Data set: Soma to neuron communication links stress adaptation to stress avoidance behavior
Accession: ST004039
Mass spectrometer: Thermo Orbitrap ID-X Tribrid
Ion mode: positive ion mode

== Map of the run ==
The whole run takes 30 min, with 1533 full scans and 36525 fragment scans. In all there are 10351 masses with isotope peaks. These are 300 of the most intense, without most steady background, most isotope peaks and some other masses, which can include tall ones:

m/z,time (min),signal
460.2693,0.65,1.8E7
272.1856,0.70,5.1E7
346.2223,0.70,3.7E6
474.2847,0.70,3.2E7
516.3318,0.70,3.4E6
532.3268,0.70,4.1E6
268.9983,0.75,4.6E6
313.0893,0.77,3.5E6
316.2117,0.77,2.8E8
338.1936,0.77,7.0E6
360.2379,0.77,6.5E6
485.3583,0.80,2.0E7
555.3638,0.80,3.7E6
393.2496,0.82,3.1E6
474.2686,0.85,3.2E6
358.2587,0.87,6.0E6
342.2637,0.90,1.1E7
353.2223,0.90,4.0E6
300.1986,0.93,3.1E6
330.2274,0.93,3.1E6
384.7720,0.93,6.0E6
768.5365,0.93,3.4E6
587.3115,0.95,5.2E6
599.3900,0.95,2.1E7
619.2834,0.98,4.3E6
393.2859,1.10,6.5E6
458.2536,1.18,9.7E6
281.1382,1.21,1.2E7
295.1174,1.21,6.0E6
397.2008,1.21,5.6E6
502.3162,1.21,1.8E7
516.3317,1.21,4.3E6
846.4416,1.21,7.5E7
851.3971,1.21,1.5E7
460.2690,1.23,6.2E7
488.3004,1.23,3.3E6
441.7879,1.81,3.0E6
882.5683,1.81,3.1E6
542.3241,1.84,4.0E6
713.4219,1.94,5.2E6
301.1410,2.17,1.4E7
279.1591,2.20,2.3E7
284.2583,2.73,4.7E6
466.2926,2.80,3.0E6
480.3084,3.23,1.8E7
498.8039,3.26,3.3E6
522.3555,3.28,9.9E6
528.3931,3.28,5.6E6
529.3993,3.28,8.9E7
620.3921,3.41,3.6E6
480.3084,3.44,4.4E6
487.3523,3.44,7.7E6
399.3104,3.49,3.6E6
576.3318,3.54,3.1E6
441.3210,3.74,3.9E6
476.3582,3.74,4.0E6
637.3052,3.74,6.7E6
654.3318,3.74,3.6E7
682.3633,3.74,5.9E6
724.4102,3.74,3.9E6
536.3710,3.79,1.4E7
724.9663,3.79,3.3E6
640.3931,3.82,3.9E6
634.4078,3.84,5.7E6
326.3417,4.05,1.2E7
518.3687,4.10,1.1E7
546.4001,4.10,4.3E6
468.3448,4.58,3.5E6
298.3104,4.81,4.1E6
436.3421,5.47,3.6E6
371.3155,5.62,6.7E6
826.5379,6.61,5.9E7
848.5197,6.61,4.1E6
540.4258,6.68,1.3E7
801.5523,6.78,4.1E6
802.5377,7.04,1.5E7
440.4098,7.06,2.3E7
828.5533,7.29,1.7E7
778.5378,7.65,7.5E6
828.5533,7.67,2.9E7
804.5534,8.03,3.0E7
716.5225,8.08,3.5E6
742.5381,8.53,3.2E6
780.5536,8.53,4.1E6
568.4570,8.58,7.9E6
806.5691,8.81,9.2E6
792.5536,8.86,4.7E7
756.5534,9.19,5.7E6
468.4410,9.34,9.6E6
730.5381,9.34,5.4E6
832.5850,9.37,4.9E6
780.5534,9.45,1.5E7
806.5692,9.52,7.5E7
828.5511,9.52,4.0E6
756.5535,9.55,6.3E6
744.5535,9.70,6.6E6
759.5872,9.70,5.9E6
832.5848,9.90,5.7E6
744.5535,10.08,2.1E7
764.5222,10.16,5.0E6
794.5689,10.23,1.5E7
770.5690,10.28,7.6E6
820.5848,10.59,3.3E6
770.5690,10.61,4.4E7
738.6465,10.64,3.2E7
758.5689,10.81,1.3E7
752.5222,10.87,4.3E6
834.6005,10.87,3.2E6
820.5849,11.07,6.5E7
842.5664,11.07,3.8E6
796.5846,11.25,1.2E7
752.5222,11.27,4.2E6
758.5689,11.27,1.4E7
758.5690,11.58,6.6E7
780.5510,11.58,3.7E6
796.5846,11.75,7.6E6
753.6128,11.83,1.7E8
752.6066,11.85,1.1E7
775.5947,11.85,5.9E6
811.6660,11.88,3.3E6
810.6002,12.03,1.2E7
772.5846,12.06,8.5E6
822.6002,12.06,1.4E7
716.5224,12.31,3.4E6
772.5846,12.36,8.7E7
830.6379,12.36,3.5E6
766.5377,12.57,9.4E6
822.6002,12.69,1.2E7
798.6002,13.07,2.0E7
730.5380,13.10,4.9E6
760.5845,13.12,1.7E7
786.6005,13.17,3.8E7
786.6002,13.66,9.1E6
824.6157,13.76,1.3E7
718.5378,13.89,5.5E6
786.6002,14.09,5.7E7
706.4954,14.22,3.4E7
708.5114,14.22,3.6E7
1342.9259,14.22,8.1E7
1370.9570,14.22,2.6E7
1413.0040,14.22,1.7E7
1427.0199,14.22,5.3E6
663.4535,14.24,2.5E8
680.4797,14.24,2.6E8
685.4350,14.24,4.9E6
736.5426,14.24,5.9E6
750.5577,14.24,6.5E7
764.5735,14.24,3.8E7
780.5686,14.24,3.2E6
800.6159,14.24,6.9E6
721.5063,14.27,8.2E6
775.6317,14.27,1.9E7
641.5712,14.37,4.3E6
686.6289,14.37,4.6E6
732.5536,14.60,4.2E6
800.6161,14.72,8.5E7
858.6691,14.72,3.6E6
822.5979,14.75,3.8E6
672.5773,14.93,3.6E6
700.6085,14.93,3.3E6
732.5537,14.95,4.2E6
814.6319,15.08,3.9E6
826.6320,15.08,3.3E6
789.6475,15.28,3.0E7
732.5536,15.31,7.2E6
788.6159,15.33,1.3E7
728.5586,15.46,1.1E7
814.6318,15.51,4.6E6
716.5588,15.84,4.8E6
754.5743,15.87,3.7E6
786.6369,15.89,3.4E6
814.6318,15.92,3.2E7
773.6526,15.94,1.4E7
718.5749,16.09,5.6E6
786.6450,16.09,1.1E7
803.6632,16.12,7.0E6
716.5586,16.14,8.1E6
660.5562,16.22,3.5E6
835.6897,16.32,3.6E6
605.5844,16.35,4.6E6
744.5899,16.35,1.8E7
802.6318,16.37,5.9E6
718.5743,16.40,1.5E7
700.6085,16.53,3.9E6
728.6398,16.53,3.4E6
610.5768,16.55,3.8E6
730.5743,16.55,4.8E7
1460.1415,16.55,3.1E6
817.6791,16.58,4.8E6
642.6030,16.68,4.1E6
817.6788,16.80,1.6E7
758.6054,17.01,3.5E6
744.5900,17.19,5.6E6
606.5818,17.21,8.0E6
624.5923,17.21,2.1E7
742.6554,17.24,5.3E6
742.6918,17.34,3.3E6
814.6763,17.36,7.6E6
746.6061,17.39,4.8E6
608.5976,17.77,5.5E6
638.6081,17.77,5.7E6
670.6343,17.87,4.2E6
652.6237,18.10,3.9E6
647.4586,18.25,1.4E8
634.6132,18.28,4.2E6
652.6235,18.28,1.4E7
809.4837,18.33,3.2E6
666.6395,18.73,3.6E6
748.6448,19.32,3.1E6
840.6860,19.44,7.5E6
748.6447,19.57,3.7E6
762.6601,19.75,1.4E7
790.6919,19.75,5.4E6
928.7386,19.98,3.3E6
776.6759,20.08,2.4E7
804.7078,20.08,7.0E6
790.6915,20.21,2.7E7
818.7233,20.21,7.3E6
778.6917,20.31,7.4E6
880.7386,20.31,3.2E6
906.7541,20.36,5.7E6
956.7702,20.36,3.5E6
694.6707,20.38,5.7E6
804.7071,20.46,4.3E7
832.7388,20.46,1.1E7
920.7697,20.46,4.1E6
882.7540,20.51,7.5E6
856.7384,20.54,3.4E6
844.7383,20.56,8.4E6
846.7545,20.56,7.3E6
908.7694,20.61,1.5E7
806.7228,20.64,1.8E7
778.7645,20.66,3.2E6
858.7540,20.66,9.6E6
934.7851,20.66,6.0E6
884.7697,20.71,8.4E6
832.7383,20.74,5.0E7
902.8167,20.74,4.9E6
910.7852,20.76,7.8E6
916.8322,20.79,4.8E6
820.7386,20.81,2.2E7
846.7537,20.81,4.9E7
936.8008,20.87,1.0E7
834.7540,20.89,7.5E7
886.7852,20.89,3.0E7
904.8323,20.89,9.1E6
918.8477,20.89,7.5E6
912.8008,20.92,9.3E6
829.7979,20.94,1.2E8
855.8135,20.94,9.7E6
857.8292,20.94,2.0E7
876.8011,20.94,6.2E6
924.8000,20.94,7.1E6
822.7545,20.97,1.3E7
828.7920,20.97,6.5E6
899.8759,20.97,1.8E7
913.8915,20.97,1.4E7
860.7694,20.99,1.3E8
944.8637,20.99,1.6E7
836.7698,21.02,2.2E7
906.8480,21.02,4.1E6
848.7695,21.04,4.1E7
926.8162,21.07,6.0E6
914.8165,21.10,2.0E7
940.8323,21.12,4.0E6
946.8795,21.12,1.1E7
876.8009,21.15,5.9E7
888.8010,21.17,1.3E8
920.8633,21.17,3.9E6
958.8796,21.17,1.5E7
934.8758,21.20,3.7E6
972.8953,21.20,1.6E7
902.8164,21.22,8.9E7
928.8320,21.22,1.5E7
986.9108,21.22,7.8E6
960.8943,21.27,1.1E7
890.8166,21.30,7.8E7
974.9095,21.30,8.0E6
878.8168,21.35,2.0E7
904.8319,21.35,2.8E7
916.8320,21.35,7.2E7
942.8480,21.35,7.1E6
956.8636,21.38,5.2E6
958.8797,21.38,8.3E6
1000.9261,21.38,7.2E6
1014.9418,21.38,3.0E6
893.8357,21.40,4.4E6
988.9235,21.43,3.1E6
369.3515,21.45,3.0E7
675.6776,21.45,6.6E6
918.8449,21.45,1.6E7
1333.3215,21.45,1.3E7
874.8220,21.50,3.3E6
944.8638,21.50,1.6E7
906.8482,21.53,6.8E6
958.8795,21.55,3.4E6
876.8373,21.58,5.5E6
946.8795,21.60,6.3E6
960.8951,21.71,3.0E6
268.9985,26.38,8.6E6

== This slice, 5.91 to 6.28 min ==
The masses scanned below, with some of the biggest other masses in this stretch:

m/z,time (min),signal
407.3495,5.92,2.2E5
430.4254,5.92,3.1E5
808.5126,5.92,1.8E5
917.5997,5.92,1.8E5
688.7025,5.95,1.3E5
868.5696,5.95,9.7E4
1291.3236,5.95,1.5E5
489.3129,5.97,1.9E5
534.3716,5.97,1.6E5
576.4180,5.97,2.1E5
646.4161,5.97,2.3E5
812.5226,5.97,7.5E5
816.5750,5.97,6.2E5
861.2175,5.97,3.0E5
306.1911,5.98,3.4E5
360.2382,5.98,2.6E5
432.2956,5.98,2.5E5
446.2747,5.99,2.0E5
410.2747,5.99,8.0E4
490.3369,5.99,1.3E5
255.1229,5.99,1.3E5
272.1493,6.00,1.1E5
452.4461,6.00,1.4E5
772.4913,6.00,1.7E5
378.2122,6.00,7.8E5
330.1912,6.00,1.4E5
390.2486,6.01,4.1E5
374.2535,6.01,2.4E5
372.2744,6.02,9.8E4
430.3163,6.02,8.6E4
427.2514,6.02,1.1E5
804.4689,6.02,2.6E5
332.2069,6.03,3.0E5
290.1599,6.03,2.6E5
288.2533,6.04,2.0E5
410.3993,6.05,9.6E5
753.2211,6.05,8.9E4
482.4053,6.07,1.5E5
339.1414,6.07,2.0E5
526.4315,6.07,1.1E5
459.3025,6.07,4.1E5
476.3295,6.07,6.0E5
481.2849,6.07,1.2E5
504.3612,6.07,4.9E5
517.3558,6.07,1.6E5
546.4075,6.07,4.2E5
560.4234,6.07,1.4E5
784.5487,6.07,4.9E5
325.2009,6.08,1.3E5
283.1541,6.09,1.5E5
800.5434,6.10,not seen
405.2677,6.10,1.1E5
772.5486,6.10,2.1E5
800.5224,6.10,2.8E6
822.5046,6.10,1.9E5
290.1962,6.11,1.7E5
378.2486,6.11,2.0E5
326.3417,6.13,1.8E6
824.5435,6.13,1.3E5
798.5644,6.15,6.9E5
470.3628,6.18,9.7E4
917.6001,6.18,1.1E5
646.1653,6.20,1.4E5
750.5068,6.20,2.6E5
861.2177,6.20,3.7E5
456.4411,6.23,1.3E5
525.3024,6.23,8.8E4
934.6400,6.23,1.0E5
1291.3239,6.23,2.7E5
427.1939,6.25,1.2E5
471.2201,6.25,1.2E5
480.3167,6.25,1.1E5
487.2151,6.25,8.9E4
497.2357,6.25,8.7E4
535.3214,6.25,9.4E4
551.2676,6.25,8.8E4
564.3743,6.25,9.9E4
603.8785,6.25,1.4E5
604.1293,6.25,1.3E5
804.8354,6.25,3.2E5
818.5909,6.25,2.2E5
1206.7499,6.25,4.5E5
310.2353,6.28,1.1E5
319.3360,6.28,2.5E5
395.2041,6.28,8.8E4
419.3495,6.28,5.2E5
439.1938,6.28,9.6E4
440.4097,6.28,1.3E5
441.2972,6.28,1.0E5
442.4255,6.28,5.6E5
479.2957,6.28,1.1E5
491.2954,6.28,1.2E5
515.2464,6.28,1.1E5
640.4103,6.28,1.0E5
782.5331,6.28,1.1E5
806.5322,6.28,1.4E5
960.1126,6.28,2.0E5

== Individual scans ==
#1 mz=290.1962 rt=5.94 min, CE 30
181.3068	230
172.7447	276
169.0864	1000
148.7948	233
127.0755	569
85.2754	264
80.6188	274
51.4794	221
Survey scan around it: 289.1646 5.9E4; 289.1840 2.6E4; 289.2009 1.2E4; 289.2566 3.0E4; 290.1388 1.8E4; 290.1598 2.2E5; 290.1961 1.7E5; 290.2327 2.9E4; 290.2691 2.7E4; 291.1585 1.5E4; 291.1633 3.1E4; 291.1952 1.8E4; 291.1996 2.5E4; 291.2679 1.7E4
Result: Ion formula probably C14H28NO5+. This scan alone may not settle the call. Much of the strong signal is not assigned to this ion. The spectrum may be mixed.

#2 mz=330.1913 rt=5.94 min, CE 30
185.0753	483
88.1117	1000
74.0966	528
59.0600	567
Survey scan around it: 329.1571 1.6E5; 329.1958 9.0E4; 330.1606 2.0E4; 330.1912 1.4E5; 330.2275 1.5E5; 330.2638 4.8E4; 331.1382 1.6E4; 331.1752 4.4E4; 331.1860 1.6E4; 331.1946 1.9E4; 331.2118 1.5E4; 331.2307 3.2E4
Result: Ion formula probably C16H28NO6+. This scan alone may not settle the call. Confidence 0.83. The spectrum may be mixed.
Peak formulas, by exact mass: 88.1117 C5H14N+; 74.0966 C4H12N+

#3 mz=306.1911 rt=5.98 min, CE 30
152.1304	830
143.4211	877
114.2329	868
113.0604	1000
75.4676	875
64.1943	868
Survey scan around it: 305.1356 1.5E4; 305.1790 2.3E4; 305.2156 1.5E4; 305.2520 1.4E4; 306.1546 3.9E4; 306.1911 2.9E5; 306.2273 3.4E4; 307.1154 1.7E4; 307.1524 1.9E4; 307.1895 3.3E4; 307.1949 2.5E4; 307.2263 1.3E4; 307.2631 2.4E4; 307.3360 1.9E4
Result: The ion is C14H28NO6+. This scan alone may not settle the call. Much of the strong signal is not assigned to this ion.

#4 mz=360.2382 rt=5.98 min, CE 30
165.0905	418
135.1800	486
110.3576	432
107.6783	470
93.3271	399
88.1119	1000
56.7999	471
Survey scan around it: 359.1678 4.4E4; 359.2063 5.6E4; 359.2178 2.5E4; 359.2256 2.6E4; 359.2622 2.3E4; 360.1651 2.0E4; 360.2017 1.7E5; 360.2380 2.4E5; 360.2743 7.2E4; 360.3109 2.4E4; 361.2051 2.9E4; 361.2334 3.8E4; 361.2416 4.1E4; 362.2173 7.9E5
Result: Ion formula probably C18H34NO6+. This scan alone may not settle the call. Much of the strong signal is not assigned to this ion. The spectrum may be mixed.

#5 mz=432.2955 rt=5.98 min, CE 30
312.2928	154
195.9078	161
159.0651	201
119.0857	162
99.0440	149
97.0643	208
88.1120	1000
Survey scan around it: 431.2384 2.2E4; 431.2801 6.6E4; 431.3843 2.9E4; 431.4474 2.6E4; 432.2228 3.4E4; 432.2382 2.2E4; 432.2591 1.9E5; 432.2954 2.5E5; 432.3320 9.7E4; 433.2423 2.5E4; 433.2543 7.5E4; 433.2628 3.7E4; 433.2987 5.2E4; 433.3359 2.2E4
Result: Ion formula probably C22H42NO7+. This scan alone may not settle the call. Confidence 0.71. The spectrum may be mixed.
Peak formulas, by exact mass: 159.0651 C7H11O4+; 119.0857 C9H11+; 99.0440 C5H7O2+; 97.0643 C6H9O+; 88.1120 C5H14N+

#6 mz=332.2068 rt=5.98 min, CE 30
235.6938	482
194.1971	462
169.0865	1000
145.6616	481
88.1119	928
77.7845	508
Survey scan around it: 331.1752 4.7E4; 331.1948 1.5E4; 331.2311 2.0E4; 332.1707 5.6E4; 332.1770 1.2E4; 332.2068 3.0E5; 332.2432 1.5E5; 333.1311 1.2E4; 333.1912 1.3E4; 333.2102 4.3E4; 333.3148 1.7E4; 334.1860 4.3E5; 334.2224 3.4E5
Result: Ion formula probably C16H30NO6+. This scan alone may not settle the call.

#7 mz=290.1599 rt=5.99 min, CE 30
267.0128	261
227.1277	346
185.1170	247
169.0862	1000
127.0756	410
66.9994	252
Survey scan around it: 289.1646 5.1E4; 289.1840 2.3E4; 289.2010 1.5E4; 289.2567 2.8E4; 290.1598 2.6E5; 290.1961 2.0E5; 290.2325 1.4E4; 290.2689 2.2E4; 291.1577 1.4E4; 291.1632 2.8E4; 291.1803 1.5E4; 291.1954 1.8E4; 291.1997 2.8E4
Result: C13H24NO6+; most likely C13H20O6 as [M+NH4]+. No structure assigned. Confidence 0.92.
Peak formulas, by exact mass: 227.1277 C12H19O4+ (CH5NO2 lost); 185.1170 C10H17O3+; 169.0862 C9H13O3+; 127.0756 C7H11O2+

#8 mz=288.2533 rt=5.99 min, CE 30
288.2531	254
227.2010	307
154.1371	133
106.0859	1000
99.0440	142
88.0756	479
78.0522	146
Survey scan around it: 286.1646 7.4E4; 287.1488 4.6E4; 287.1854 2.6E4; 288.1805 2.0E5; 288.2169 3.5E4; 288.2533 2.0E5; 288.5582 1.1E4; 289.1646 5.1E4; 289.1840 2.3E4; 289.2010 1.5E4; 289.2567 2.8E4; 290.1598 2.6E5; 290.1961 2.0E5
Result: Lauryl diethanolamide, CCCCCCCCCCCC(=O)N(CCO)CCO or a close isomer (C16H33NO3, [M+H]+). Confidence 0.97. Likely class: Fatty Acyls.
Peak formulas, by exact mass: 288.2531 C16H34NO3+ precursor; 227.2010 C14H27O2+ (C2H7NO lost); 106.0859 C4H12NO2+; 99.0440 C5H7O2+; 88.0756 C4H10NO+
Structure candidates for C16H33NO3 [M+H]+, most likely first: Lauryl diethanolamide, CCCCCCCCCCCC(=O)N(CCO)CCO, p=0.16; not listed, p=0.84

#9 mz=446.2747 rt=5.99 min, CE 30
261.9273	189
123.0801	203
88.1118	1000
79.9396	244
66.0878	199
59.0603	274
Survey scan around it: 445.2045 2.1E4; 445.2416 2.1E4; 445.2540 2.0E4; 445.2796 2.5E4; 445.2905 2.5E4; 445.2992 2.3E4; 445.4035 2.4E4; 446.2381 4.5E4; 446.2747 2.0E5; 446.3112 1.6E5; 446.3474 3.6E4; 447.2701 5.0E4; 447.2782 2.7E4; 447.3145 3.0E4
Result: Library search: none. Formula: undetermined. Small ions: 123.0801 C8H11O+, 88.1118 C5H14N+, 59.0603 C2H7N2+. The spectrum may be mixed.

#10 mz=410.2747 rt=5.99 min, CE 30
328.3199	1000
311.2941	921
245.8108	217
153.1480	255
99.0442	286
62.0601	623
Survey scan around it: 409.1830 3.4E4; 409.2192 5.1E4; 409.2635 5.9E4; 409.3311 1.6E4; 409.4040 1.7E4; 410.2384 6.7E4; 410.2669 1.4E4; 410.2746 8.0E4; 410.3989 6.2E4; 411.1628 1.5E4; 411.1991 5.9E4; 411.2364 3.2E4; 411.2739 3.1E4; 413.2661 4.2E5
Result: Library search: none. Formula: undetermined. Small ions: 99.0442 C5H7O2+, 62.0601 C2H8NO+. The spectrum may be mixed.

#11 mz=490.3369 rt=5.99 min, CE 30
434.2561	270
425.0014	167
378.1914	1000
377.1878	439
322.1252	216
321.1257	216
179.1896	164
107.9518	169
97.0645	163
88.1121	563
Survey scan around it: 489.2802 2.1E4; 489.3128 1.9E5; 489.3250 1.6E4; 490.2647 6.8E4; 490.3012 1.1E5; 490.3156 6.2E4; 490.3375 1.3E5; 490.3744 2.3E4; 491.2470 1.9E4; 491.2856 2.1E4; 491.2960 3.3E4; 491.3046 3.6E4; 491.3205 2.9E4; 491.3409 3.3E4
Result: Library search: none. Formula: undetermined. Small ions: 97.0645 C6H9O+, 88.1121 C5H14N+. The spectrum may be mixed.

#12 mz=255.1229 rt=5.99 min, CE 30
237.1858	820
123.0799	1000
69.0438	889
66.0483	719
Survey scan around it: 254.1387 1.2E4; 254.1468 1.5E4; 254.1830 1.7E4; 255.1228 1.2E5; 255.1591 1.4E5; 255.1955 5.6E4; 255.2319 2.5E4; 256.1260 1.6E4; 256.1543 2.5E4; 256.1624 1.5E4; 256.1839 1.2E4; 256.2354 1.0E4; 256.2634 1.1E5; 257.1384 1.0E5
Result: Ion formula probably C13H19O5+. This ion alone may not settle the call. Much of the strong signal is not assigned to this ion. The spectrum may be mixed.

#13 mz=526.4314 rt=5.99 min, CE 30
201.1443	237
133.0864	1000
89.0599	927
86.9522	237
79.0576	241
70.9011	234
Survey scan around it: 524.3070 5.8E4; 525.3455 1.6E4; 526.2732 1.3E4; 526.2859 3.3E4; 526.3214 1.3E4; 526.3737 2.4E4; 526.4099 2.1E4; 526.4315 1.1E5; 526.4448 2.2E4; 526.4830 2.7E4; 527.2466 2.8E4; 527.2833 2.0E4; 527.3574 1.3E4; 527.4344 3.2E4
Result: Ion formula probably C27H60NO8+. Confidence 0.55. The spectrum may be mixed.

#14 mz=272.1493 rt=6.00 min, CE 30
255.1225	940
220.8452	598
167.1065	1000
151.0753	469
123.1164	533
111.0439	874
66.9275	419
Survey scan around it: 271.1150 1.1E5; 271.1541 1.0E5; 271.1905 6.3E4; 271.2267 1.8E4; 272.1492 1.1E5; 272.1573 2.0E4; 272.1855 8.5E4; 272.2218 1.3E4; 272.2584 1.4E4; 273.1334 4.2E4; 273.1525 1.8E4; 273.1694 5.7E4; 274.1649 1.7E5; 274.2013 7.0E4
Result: Ion formula probably C13H22NO5+. Confidence 0.76. The spectrum may be mixed.
Peak formulas, by exact mass: 255.1225 C13H19O5+ (NH3 lost); 167.1065 C10H15O2+; 151.0753 C9H11O2+; 123.1164 C9H15+; 111.0439 C6H7O2+

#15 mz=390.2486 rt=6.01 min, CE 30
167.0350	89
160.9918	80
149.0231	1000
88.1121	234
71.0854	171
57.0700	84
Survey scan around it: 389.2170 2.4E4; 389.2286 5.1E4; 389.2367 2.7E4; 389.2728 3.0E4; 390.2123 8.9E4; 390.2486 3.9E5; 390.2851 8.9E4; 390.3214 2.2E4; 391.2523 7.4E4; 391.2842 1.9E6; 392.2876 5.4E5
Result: Ion formula probably C19H36NO7+. This ion alone may not settle the call. Confidence 0.64.
Peak formulas, by exact mass: 149.0231 C8H5O3+; 88.1121 C5H14N+; 71.0854 C5H11+; 57.0700 C4H9+

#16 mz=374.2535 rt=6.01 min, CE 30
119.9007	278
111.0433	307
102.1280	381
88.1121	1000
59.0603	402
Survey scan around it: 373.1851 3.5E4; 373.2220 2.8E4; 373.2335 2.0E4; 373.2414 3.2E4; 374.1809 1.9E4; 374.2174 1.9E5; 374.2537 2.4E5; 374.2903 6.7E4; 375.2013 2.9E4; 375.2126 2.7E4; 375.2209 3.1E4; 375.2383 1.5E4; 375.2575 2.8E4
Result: Ion formula probably C19H36NO6+. This scan alone may not settle the call. Confidence 0.87. The spectrum may be mixed.
Peak formulas, by exact mass: 111.0433 C6H7O2+; 102.1280 C6H16N+; 88.1121 C5H14N+

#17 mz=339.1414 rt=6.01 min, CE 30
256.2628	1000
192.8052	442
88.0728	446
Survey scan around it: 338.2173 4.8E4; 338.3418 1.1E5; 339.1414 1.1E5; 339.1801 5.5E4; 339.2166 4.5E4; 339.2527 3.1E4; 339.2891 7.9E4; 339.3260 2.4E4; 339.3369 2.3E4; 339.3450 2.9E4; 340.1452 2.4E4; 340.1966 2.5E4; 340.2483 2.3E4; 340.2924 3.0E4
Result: The ion is C15H24NaO7+. This ion alone may not settle the call. The spectrum may be mixed.

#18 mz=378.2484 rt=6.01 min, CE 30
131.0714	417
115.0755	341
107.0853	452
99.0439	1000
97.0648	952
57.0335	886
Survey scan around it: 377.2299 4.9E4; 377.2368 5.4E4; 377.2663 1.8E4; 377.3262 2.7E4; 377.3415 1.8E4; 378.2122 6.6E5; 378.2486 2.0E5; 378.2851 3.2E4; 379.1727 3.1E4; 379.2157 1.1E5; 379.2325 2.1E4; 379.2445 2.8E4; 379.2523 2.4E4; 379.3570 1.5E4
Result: The ion is C18H36NO7+. This scan alone may not settle the call. Confidence 0.96. The spectrum may be mixed.
Peak formulas, by exact mass: 115.0755 C6H11O2+; 107.0853 C8H11+; 99.0439 C5H7O2+; 97.0648 C6H9O+; 57.0335 C3H5O+

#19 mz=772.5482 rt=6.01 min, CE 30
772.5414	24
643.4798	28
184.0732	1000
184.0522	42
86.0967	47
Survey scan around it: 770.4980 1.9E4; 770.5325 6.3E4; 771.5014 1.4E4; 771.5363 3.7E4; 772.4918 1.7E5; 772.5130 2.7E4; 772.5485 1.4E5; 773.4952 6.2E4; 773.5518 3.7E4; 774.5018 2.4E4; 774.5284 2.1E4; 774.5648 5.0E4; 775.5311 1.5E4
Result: A weak lead: PC 34:3;O, C42H78NO9P, [M+H]+. Confidence 0.65. The spectrum may be mixed.
Peak formulas, by exact mass: 772.5414 C42H79NO9P+ precursor; 184.0732 C5H15NO4P+; 86.0967 C5H12N+

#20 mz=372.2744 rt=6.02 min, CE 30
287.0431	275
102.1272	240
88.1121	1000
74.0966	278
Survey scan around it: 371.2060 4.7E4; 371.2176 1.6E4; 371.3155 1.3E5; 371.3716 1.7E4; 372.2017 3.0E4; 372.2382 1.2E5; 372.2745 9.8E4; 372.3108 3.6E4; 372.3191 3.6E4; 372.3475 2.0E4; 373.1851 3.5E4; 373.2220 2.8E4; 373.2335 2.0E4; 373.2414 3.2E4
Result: Ion formula probably C20H38NO5+. Confidence 0.61. The spectrum may be mixed.
Peak formulas, by exact mass: 102.1272 C6H16N+; 88.1121 C5H14N+; 74.0966 C4H12N+

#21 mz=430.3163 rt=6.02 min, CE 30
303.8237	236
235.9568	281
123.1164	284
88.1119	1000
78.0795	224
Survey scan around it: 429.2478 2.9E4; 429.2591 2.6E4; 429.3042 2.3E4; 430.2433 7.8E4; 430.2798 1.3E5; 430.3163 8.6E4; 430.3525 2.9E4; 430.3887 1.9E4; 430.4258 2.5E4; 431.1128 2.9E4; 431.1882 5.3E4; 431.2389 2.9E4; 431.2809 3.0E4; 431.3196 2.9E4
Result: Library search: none. Ranked ion formulas (unconfirmed): C23H44NO6+, score 0.43. Small ions: 123.1164 C9H15+, 88.1119 C5H14N+. The spectrum may be mixed.

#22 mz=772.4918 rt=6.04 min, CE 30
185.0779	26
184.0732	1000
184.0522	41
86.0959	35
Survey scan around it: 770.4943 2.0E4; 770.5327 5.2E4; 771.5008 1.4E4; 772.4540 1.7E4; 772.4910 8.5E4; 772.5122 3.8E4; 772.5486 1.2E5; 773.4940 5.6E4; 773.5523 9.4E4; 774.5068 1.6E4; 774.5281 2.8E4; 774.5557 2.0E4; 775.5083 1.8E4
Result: A weak lead: PC 36:9, C44H70NO8P, [M+H]+. Confidence 0.61. The spectrum may be mixed.
Peak formulas, by exact mass: 184.0732 C5H15NO4P+

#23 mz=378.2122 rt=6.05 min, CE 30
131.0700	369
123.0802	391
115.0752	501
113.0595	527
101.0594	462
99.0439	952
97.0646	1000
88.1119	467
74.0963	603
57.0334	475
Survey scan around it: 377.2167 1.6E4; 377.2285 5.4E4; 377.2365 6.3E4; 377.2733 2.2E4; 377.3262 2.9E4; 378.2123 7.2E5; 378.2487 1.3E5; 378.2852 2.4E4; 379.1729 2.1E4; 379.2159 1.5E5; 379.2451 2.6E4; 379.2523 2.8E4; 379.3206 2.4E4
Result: The ion is C17H32NO8+. Confidence 0.91.
Peak formulas, by exact mass: 131.0700 C6H11O3+; 123.0802 C8H11O+; 115.0752 C6H11O2+; 113.0595 C6H9O2+; 101.0594 C5H9O2+; 99.0439 C5H7O2+; 97.0646 C6H9O+; 57.0334 C3H5O+

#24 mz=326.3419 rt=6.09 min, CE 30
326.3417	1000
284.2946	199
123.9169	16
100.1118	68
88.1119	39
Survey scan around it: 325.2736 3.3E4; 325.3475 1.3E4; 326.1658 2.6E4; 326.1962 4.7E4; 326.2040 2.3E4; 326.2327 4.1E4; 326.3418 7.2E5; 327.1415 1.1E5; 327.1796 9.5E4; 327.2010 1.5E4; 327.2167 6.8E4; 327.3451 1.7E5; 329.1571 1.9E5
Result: The ion is C21H44NO+. Confidence 0.96.
Peak formulas, by exact mass: 326.3417 C21H44NO+ precursor; 284.2946 C18H38NO+ (C3H6 lost); 100.1118 C6H14N+; 88.1119 C5H14N+

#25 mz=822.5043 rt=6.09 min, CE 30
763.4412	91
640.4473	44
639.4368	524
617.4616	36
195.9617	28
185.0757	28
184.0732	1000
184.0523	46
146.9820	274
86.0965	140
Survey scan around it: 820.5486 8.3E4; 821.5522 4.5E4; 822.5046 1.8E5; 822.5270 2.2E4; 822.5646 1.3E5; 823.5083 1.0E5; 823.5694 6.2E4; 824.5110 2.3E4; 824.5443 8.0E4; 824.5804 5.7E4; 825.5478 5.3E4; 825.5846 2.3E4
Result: The ion is C46H74NNaO8P+. Confidence 0.98. Likely class: Glycerophospholipids.
Peak formulas, by exact mass: 146.9820 C2H5NaO4P+; 86.0965 C5H12N+

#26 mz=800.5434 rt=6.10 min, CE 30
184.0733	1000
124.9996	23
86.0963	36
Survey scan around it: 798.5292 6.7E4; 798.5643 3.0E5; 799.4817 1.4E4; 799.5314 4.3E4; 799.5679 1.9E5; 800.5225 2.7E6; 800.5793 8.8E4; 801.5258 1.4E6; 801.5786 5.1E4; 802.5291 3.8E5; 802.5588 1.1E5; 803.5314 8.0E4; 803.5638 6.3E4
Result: C43H79NO10P+; most likely C43H78NO10P as [M+H]+. No structure assigned. Confidence 0.78. Likely class: Glycerophospholipids.
Peak formulas, by exact mass: 184.0733 C5H15NO4P+

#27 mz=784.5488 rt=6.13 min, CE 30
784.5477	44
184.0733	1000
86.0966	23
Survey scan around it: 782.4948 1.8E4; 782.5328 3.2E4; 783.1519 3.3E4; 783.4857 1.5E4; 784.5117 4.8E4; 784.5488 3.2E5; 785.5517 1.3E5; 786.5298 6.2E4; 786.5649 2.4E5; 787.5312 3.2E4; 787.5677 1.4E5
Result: Ion formula probably C43H79NO9P+.
Peak formulas, by exact mass: 784.5477 C43H79NO9P+ precursor; 184.0733 C5H15NO4P+

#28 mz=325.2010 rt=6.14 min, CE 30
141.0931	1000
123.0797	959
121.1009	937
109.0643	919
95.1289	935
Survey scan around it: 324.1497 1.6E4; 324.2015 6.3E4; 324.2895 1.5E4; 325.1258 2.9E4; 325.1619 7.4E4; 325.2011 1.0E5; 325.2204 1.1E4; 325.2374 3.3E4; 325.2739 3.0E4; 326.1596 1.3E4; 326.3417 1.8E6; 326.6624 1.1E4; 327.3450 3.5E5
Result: Ion formula probably C18H29O5+. Confidence 0.57. The spectrum may be mixed.
Peak formulas, by exact mass: 123.0797 C8H11O+; 121.1009 C9H13+; 109.0643 C7H9O+

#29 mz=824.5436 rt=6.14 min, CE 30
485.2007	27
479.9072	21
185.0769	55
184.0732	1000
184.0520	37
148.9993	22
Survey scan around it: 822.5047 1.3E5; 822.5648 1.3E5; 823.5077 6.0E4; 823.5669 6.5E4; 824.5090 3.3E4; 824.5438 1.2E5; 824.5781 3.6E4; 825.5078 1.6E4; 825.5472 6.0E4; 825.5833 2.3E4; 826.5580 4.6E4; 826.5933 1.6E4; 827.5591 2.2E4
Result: Ion formula probably C45H79NO10P+. Confidence 0.78.
Peak formulas, by exact mass: 184.0732 C5H15NO4P+

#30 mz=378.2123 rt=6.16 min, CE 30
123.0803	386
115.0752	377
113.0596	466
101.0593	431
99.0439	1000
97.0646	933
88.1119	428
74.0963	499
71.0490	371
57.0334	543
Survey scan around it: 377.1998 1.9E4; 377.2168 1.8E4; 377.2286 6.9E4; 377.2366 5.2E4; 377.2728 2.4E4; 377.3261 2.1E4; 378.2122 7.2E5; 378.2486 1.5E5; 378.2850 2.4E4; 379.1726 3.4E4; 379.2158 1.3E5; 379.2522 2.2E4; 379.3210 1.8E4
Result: The ion is C17H32NO8+. Confidence 0.91.
Peak formulas, by exact mass: 123.0803 C8H11O+; 115.0752 C6H11O2+; 113.0596 C6H9O2+; 101.0593 C5H9O2+; 99.0439 C5H7O2+; 97.0646 C6H9O+; 71.0490 C4H7O+; 57.0334 C3H5O+

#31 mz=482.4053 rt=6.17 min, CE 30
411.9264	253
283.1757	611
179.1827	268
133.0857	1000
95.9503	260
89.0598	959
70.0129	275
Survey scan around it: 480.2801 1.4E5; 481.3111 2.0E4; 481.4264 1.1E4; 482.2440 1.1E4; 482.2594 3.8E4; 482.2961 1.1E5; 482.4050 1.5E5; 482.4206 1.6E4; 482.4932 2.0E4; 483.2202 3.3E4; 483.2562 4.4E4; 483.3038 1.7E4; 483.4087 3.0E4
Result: C25H56NO7+; most likely C25H52O7 as [M+NH4]+. No structure assigned. Confidence 0.95. Likely class: Organooxygen compounds.

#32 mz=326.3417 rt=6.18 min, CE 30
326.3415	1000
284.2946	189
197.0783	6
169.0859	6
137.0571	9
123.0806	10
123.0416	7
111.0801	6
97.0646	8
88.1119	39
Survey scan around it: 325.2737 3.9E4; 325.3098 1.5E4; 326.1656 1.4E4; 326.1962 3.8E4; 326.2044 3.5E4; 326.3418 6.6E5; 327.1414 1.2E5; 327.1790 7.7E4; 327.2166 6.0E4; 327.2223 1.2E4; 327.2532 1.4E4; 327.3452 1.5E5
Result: The ion is C21H44NO+. Confidence 1.00.
Peak formulas, by exact mass: 326.3415 C21H44NO+ precursor; 284.2946 C18H38NO+ (C3H6 lost); 88.1119 C5H14N+

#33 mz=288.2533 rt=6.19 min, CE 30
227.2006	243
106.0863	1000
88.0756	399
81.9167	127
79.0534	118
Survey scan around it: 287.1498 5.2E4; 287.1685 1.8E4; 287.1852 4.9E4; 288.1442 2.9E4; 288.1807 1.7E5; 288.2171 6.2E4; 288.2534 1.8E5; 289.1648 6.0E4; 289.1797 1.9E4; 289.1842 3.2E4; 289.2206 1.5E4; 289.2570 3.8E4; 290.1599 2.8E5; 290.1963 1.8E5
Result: Lauryl diethanolamide, CCCCCCCCCCCC(=O)N(CCO)CCO or a close isomer (C16H33NO3, [M+H]+). Confidence 0.98. Likely class: Fatty Acyls.
Peak formulas, by exact mass: 227.2006 C14H27O2+ (C2H7NO lost); 106.0863 C4H12NO2+; 88.0756 C4H10NO+; 79.0534 C6H7+
Structure candidates for C16H33NO3 [M+H]+, most likely first: Lauryl diethanolamide, CCCCCCCCCCCC(=O)N(CCO)CCO, p=0.16; not listed, p=0.84

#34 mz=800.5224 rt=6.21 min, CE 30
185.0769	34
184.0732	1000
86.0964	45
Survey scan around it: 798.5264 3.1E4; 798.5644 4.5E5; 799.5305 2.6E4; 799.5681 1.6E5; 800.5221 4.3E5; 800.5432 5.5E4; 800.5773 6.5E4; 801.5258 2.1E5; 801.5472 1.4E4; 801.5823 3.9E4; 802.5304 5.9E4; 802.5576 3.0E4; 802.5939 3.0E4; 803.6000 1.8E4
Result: C46H75NO8P+; most likely C46H74NO8P as [M+H]+. No structure assigned. Confidence 0.96. Likely class: Glycerophospholipids.
Peak formulas, by exact mass: 184.0732 C5H15NO4P+; 86.0964 C5H12N+

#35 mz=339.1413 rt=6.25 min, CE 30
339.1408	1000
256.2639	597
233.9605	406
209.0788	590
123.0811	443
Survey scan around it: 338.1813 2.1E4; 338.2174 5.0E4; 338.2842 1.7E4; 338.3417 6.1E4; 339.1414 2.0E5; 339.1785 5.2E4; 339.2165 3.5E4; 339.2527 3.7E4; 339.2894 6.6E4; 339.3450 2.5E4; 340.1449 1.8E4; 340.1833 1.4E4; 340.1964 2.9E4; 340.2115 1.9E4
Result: Ion formula probably C15H24NaO7+. This ion alone may not settle the call. Confidence 0.89. The spectrum may be mixed.
Peak formulas, by exact mass: 339.1408 C15H24NaO7+ precursor; 209.0788 C9H14NaO4+; 123.0811 C8H11O+

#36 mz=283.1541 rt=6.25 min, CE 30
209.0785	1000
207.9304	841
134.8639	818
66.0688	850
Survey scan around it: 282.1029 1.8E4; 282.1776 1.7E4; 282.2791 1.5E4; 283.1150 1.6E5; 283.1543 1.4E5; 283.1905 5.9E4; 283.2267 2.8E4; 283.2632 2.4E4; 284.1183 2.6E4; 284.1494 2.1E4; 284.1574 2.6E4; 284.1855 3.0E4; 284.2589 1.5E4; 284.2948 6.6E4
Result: Ion formula probably C15H23O5+. This ion alone may not settle the call. Much of the strong signal is not assigned to this ion. The spectrum may be mixed.

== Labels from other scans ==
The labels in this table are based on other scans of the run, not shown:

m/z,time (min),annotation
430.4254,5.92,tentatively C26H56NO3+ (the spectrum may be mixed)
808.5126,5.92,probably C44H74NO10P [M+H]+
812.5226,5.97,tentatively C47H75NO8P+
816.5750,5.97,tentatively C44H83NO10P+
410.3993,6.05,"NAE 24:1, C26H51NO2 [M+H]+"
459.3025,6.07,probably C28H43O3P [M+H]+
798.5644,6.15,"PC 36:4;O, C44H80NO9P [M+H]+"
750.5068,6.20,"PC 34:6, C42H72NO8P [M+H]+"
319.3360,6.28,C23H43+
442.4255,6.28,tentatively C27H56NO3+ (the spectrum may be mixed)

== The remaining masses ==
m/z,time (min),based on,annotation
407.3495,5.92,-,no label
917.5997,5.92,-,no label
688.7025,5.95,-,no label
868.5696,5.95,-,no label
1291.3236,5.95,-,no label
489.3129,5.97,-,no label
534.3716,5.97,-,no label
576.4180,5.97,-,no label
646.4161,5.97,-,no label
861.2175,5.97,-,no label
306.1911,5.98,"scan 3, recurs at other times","probably C14H28NO6+ (the spectrum may be mixed) (perhaps background, or a peak's tail)"
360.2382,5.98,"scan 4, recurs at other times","tentatively C18H34NO6+ (the spectrum may be mixed) (perhaps background, or a peak's tail)"
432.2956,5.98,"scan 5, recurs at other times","tentatively C22H42NO7+ (the spectrum may be mixed) (perhaps background, or a peak's tail)"
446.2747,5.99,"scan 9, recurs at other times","no label (perhaps background, or a peak's tail)"
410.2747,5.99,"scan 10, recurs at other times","no label (perhaps background, or a peak's tail)"
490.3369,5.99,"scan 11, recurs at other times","no label (perhaps background, or a peak's tail)"
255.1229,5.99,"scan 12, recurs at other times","tentatively C13H19O5+ (the spectrum may be mixed) (perhaps background, or a peak's tail)"
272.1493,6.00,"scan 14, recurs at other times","tentatively C13H22NO5+ (the spectrum may be mixed) (perhaps background, or a peak's tail)"
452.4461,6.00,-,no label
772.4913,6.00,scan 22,"tentatively PC 36:9, C44H70NO8P [M+H]+ (the spectrum may be mixed)"
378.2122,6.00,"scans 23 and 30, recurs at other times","C17H32NO8+ (perhaps background, or a peak's tail)"
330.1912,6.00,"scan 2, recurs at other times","tentatively C16H28NO6+ (the spectrum may be mixed) (perhaps background, or a peak's tail)"
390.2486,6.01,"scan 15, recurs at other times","tentatively C19H36NO7+ (perhaps background, or a peak's tail)"
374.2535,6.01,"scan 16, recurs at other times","tentatively C19H36NO6+ (the spectrum may be mixed) (perhaps background, or a peak's tail)"
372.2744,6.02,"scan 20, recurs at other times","tentatively C20H38NO5+ (the spectrum may be mixed) (perhaps background, or a peak's tail)"
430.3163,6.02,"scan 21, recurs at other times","no label (perhaps background, or a peak's tail)"
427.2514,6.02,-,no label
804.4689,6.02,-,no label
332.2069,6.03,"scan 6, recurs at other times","tentatively C16H30NO6+ (perhaps background, or a peak's tail)"
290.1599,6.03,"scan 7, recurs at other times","probably C13H20O6 [M+NH4]+ (perhaps background, or a peak's tail)"
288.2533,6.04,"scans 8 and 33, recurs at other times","Lauryl diethanolamide or an isomer, C16H33NO3 [M+H]+, usually a lab contaminant (perhaps background, or a peak's tail)"
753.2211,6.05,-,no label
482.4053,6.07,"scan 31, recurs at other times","probably C25H52O7 [M+NH4]+ (perhaps background, or a peak's tail)"
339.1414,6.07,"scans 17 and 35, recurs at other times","probably C15H24NaO7+ (the spectrum may be mixed) (perhaps background, or a peak's tail)"
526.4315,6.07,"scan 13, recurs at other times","tentatively C27H60NO8+ (the spectrum may be mixed) (perhaps background, or a peak's tail)"
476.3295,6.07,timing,probably [M+NH4]+ of the molecule that gives 459.3025 (C28H43O3P)
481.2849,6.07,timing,probably [M+Na]+ of the molecule that gives 459.3025 (C28H43O3P)
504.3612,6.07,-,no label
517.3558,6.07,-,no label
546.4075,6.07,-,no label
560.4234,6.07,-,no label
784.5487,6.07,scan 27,tentatively C43H79NO9P+
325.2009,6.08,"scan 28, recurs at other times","tentatively C18H29O5+ (the spectrum may be mixed) (perhaps background, or a peak's tail)"
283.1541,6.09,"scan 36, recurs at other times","tentatively C15H23O5+ (the spectrum may be mixed) (perhaps background, or a peak's tail)"
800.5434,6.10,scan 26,"probably C43H78NO10P [M+H]+ (not in the survey scan, so doubtful)"
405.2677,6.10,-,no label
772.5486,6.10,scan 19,"tentatively PC 34:3;O, C42H78NO9P [M+H]+ (the spectrum may be mixed)"
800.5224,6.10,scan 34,probably C46H74NO8P [M+H]+
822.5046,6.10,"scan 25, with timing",probably [M+Na]+ of the molecule that gives 800.5224 (C46H74NO8P)
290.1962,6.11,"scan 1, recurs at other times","tentatively C14H28NO5+ (the spectrum may be mixed) (perhaps background, or a peak's tail)"
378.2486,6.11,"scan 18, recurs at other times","probably C18H36NO7+ (the spectrum may be mixed) (perhaps background, or a peak's tail)"
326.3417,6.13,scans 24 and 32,C21H44NO+
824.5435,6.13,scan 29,tentatively C45H79NO10P+
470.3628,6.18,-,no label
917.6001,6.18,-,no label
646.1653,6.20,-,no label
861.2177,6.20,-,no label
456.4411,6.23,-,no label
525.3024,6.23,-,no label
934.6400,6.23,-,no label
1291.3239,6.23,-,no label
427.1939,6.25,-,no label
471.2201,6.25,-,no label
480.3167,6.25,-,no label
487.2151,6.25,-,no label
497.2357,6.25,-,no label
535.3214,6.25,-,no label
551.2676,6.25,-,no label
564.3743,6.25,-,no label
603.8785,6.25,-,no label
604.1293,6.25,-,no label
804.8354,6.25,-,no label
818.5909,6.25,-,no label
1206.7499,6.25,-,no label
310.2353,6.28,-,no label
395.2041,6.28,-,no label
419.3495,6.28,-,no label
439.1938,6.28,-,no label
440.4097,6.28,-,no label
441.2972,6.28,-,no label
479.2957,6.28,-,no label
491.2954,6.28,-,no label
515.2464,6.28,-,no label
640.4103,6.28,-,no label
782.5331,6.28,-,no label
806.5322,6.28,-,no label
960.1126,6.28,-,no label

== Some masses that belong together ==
- At 6.07 min, 3 masses probably come from one molecule, C28H43O3P: 459.3025 [M+H]+, 481.2849 [M+Na]+ and 476.3295 [M+NH4]+.
- At 6.10 min, 2 masses probably come from one molecule, C46H74NO8P: 800.5224 [M+H]+ and 822.5046 [M+Na]+.